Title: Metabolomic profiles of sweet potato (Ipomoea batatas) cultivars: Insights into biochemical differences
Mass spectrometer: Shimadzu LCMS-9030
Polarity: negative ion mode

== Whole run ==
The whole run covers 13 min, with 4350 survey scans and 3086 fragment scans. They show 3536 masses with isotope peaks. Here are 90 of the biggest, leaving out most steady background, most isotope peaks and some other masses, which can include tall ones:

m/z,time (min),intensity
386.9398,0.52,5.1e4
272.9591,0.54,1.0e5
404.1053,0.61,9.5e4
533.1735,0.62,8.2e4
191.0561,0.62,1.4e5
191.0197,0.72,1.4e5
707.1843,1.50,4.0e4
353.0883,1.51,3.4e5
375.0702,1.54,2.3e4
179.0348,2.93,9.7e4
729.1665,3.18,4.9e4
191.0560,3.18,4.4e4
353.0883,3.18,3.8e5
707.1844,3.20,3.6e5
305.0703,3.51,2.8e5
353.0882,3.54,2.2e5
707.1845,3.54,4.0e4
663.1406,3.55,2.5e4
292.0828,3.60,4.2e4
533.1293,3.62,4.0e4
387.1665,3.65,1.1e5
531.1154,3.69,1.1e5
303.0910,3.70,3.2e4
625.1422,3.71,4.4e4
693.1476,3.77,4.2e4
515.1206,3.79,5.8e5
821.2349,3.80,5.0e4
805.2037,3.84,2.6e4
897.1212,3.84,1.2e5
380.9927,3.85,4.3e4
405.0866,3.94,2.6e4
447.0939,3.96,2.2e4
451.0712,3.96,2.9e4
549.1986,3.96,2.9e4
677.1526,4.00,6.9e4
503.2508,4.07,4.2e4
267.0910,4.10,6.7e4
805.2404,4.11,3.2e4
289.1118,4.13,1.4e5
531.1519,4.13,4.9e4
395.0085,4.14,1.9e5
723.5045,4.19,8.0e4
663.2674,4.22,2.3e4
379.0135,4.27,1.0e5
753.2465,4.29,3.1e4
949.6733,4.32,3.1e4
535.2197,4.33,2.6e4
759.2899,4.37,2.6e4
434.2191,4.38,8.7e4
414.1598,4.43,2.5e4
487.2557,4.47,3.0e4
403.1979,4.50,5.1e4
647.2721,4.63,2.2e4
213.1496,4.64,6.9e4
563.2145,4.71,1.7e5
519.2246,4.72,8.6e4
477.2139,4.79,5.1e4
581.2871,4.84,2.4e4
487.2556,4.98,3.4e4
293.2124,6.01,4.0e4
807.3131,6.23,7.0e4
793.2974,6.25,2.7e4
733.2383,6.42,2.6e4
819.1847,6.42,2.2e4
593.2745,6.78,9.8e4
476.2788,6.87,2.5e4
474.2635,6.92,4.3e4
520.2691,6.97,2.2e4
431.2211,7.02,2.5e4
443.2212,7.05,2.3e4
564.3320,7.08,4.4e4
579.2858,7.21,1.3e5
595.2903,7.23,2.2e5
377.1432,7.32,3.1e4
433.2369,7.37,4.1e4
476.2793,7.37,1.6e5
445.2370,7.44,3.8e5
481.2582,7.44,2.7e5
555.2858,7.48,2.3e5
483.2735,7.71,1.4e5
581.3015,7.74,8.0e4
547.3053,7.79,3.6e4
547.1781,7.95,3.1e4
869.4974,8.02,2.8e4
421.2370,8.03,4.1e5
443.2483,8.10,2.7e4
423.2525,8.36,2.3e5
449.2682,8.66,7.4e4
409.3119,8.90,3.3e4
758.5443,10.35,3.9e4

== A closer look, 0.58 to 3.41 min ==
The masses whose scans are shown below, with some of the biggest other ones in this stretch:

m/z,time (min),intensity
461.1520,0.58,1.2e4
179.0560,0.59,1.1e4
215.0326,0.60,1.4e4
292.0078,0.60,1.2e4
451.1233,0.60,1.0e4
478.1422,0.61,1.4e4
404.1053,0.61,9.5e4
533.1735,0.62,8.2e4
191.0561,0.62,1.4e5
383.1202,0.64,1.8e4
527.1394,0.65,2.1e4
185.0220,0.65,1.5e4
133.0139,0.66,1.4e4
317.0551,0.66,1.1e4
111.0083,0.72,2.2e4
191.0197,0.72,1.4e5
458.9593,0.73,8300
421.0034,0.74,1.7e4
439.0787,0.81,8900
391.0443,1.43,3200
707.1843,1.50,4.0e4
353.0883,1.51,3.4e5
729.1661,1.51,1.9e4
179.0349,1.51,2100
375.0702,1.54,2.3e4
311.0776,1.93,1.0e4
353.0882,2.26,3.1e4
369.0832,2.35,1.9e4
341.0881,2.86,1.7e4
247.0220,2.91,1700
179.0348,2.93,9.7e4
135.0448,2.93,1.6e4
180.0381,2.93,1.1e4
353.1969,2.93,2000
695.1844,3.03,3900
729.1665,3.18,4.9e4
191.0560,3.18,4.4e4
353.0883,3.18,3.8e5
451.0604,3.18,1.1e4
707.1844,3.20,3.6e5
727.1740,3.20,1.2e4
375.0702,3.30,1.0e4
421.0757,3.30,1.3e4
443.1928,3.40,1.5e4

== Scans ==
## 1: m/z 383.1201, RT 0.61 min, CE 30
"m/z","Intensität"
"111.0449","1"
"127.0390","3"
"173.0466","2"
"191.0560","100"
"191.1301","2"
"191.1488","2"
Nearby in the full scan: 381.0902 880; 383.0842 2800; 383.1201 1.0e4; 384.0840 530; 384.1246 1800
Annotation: Composition C14H23O12-; not identified further.

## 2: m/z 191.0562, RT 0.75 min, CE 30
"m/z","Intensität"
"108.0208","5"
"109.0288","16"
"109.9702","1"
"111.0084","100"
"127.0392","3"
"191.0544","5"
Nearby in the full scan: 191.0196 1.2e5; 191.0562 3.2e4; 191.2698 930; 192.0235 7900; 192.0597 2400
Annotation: [M-H]- of C7H12O6; best candidate, uncertain: Quinic acid, O=C(O)C1(O)CC(O)C(O)C(O)C1. The spectrum may be mixed.
Possible structures for C7H12O6 [M-H]- (probability): Quinic acid, O=C(O)C1(O)CC(O)C(O)C(O)C1 56%; other 44%

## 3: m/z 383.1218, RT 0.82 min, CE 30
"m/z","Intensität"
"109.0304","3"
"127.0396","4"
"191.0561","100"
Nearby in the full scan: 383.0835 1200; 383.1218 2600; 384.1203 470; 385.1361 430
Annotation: Elutes with scan 2, and the two masses fit one molecule, C7H12O6, as [M-H]- there and [2M-H]- here. The ion is then C14H23O12-.

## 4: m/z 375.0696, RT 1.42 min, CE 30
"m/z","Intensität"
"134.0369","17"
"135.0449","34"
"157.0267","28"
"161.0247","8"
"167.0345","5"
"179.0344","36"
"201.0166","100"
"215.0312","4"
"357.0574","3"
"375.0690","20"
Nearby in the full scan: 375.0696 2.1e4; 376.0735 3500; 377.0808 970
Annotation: [M+Na-2H]- of C16H18O9, probably Chlorogenic Acid, O=C(C=Cc1ccc(O)c(O)c1)OC1CC(O)(C(=O)O)CC(O)C1O. Class: Cinnamic acids and derivatives. Another ion of the same compound would help confirm this.

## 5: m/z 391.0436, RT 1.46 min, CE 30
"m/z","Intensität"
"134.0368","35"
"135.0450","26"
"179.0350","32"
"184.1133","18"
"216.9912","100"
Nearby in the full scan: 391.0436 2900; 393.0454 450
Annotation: Formula candidates: C17H15N2O5S2-, score 0.86. If right, neutral C17H16N2O5S2, [M-H]-. If C17H15N2O5S2-: assigned ions: 216.9912 C6H5N2O5S-, 179.0350 C9H7O4-, 135.0450 C8H7O2-. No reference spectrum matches.

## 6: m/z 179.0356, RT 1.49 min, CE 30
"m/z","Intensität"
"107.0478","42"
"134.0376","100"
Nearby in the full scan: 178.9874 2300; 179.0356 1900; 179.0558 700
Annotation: [M-H]- of C9H8O4, probably Caffeic acid, O=C(O)C=Cc1ccc(O)c(O)c1. A better scan would help confirm this. The spectrum may be mixed.
Possible structures for C9H8O4 [M-H]- (probability): Caffeic acid, O=C(O)C=Cc1ccc(O)c(O)c1 84%; other 16%

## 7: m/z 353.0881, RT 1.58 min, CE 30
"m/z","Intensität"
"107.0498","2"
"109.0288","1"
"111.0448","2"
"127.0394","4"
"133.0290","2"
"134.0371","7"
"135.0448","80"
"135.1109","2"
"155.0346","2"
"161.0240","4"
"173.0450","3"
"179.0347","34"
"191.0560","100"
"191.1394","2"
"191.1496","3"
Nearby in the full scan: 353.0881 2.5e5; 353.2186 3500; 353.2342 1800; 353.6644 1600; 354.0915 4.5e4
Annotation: Appears at about the same time as scan 4, and the two masses fit one molecule, C16H18O9, as [M+Na-2H]- there and [M-H]- here. Neutral losses: C9H6O3 (a caffeoyl unit) to 191.0560. Marker ions: 191.0560 quinate, 179.0347 caffeate. [M-H]- of Chlorogenic Acid (C16H18O9); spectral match. O=C(C=Cc1ccc(O)c(O)c1)OC1CC(O)(C(=O)O)CC(O)C1O. Class: Organooxygen compounds.

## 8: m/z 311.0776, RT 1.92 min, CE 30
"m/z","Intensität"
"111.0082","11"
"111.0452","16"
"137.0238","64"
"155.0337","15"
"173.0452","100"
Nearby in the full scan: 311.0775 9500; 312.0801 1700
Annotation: Assigned product ions: 173.0452 C7H9O5-, 137.0238 C7H5O3-, 111.0452 C6H7O2-. Composition C14H15O8-; not identified further. Class: Organooxygen compounds.

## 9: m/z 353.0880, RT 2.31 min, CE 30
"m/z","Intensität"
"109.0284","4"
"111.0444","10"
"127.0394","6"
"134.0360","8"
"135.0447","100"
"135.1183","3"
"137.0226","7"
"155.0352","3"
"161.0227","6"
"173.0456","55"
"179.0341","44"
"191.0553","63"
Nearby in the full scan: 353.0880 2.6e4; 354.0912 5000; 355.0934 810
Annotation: Fragments: 191.0553 C7H11O6-, 173.0456 C7H9O5-, 135.0447 C8H7O2-. Composition C16H17O9-; not identified further. Class: Cinnamic acids and derivatives.

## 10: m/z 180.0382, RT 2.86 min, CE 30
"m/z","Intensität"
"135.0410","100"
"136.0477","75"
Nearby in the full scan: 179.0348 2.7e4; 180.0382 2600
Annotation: Mass differences fit CO2 to 136.0477. Ion formula probably C9H7O4-. What was isolated is the M+1 isotope of that ion.

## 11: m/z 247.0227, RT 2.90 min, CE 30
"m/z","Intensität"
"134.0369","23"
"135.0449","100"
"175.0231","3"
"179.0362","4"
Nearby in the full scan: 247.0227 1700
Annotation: C10H8NaO6-; most likely C9H8O4 as [M-H+HCOONa]-. No structure assigned. Another ion of the same compound would help confirm this.

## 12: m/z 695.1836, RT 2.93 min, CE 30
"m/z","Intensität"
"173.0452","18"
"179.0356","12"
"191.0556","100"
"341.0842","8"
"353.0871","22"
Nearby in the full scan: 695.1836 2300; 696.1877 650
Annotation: Peaks explained: 353.0871 C16H17O9-, 191.0556 C7H11O6-, 179.0356 C9H7O4-, 173.0452 C7H9O5-. C31H35O18-; most likely C31H36O18 as [M-H]-. No structure assigned.

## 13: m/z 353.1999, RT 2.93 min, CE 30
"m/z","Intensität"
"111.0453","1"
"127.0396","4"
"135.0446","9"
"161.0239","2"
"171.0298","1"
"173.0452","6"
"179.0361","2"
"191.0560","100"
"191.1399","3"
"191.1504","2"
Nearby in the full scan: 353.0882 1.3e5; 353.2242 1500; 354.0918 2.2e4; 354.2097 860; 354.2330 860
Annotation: Formula candidates: C16H33O6S-, score 0.12. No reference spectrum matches. The spectrum may be mixed.

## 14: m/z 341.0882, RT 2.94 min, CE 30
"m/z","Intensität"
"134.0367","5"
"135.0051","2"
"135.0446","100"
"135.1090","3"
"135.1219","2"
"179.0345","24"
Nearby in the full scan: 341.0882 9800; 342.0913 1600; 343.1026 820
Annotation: Mass differences fit C6H10O5 to 179.0345. Fragment formulas: 179.0345 C9H7O4-, 135.0446 C8H7O2-. C15H17O9-; most likely C15H18O9 as [M-H]-. No structure assigned. Class: Organooxygen compounds.
Possible structures for C15H18O9 [M-H]- (probability): Glucocaffeic acid, O=C(O)C=Cc1ccc(OC2OC(CO)C(O)C(O)C2O)c(O)c1 10%; Caffeic acid hexoside, O=C(C=Cc1ccc(O)c(O)c1)OC1OC(CO)C(O)C(O)C1O 10%; Caffeic acid 3-glucoside, O=C(O)C=Cc1ccc(O)c(OC2OC(CO)C(O)C(O)C2O)c1 6%; other 74%

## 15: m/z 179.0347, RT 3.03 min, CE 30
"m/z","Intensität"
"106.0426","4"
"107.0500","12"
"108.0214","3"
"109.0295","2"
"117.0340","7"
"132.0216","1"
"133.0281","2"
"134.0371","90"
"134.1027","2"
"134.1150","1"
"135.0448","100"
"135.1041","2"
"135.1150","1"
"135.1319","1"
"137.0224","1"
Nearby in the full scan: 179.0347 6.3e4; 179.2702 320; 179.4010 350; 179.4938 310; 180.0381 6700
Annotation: Comes out with scan 11, and the two masses fit one molecule, C9H8O4, as [M-H+HCOONa]- there and [M-H]- here. Losses: CO2 (carbon dioxide) to 135.0448. [M-H]-, C9H8O4, O=C(O)C=Cc1ccc(O)c(O)c1, Caffeic acid [level 2]. Class: Phenylpropanoids and polyketides > Cinnamic acids and derivatives.

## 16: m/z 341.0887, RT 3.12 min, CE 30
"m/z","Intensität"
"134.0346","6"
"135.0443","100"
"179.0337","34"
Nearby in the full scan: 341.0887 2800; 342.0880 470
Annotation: C15H17O9-; most likely C15H18O9 as [M-H]-. No structure assigned. Class: Organooxygen compounds.
Possible structures for C15H18O9 [M-H]- (probability): Glucocaffeic acid, O=C(O)C=Cc1ccc(OC2OC(CO)C(O)C(O)C2O)c(O)c1 10%; Caffeic acid hexoside, O=C(C=Cc1ccc(O)c(O)c1)OC1OC(CO)C(O)C(O)C1O 10%; Caffeic acid 3-glucoside, O=C(O)C=Cc1ccc(O)c(OC2OC(CO)C(O)C(O)C2O)c1 6%; other 74%

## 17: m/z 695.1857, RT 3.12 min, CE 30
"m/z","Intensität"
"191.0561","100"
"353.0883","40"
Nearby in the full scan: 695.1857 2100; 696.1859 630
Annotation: C31H35O18-; most likely C31H36O18 as [M-H]-. No structure assigned. A better scan would help confirm this.

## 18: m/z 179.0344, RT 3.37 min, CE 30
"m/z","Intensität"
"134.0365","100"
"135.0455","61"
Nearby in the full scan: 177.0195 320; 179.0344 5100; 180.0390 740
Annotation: This mass peaks at the same time as that of scan 11, and the two masses fit one molecule, C9H8O4, as [M-H+HCOONa]- there and [M-H]- here. So this ion is probably C9H7O4-.

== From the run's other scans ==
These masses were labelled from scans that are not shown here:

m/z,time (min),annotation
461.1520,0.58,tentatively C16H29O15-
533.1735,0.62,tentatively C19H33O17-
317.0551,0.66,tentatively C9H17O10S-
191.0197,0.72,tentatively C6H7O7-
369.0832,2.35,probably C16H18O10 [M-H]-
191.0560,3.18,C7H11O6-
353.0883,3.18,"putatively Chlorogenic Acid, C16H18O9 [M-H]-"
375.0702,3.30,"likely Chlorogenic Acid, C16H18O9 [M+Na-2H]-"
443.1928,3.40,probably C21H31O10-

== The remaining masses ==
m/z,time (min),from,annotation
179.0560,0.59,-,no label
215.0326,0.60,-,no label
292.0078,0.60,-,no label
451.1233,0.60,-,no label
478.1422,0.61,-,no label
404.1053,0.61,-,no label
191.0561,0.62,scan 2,"tentatively Quinic acid, C7H12O6 [M-H]- (the spectrum may be mixed)"
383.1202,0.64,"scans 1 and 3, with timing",probably [2M-H]- of the molecule that gives 191.0561 (tentatively Quinic acid)
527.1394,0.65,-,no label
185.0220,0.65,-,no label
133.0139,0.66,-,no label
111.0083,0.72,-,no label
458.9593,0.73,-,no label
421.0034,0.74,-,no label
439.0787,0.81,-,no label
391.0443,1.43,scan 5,no label
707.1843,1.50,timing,probably [2M-H]- of the molecule that gives 353.0883 (putatively Chlorogenic Acid)
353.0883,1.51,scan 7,"putatively Chlorogenic Acid, C16H18O9 [M-H]-"
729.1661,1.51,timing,probably [2M+Na-2H]- of the molecule that gives 353.0883 (putatively Chlorogenic Acid)
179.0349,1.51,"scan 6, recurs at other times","likely Caffeic acid, C9H8O4 [M-H]- (the spectrum may be mixed) (perhaps background, or a peak's tail)"
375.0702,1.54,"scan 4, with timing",probably [M+Na-2H]- of the molecule that gives 353.0883 (putatively Chlorogenic Acid)
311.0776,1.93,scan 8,C14H15O8-
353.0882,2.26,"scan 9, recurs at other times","C16H17O9- (perhaps background, or a peak's tail)"
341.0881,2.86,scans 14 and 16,probably C15H18O9 [M-H]-
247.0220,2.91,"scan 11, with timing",probably [M-H+HCOONa]- of the molecule that gives 179.0348 (putatively Caffeic acid)
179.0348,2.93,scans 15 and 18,"putatively Caffeic acid, C9H8O4 [M-H]-"
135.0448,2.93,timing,probably an in-source fragment of the molecule that gives 179.0348 (putatively Caffeic acid)
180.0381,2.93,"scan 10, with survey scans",probably an isotope peak of 179.0348
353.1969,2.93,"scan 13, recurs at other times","no label (perhaps background, or a peak's tail)"
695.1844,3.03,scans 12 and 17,probably C31H36O18 [M-H]-
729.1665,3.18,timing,probably [2M+Na-2H]- of the molecule that gives 353.0883 (putatively Chlorogenic Acid)
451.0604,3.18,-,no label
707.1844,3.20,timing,probably [2M-H]- of the molecule that gives 353.0883 (putatively Chlorogenic Acid)
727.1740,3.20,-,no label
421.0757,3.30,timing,probably [M-H+HCOONa]- of the molecule that gives 375.0702 (likely Chlorogenic Acid)

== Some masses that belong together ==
- At 0.62 min, 2 masses probably come from one molecule, tentatively Quinic acid (C7H12O6): 191.0561 [M-H]- and 383.1202 [2M-H]-.
- At 1.51 min, 4 masses probably come from one molecule, putatively Chlorogenic Acid (C16H18O9): 353.0883 [M-H]-, 375.0702 [M+Na-2H]-, 707.1843 [2M-H]- and 729.1661 [2M+Na-2H]-.
- At 2.93 min, 3 masses probably come from one molecule, putatively Caffeic acid (C9H8O4): 179.0348 [M-H]-, 247.0220 [M-H+HCOONa]- and 135.0448 fragment.
- At 3.18 min, 3 masses probably come from one molecule, putatively Chlorogenic Acid (C16H18O9): 353.0883 [M-H]-, 707.1844 [2M-H]- and 729.1665 [2M+Na-2H]-.
- At 3.30 min, 2 masses probably come from one molecule, likely Chlorogenic Acid (C16H18O9): 375.0702 [M+Na-2H]- and 421.0757 [M-H+HCOONa]-.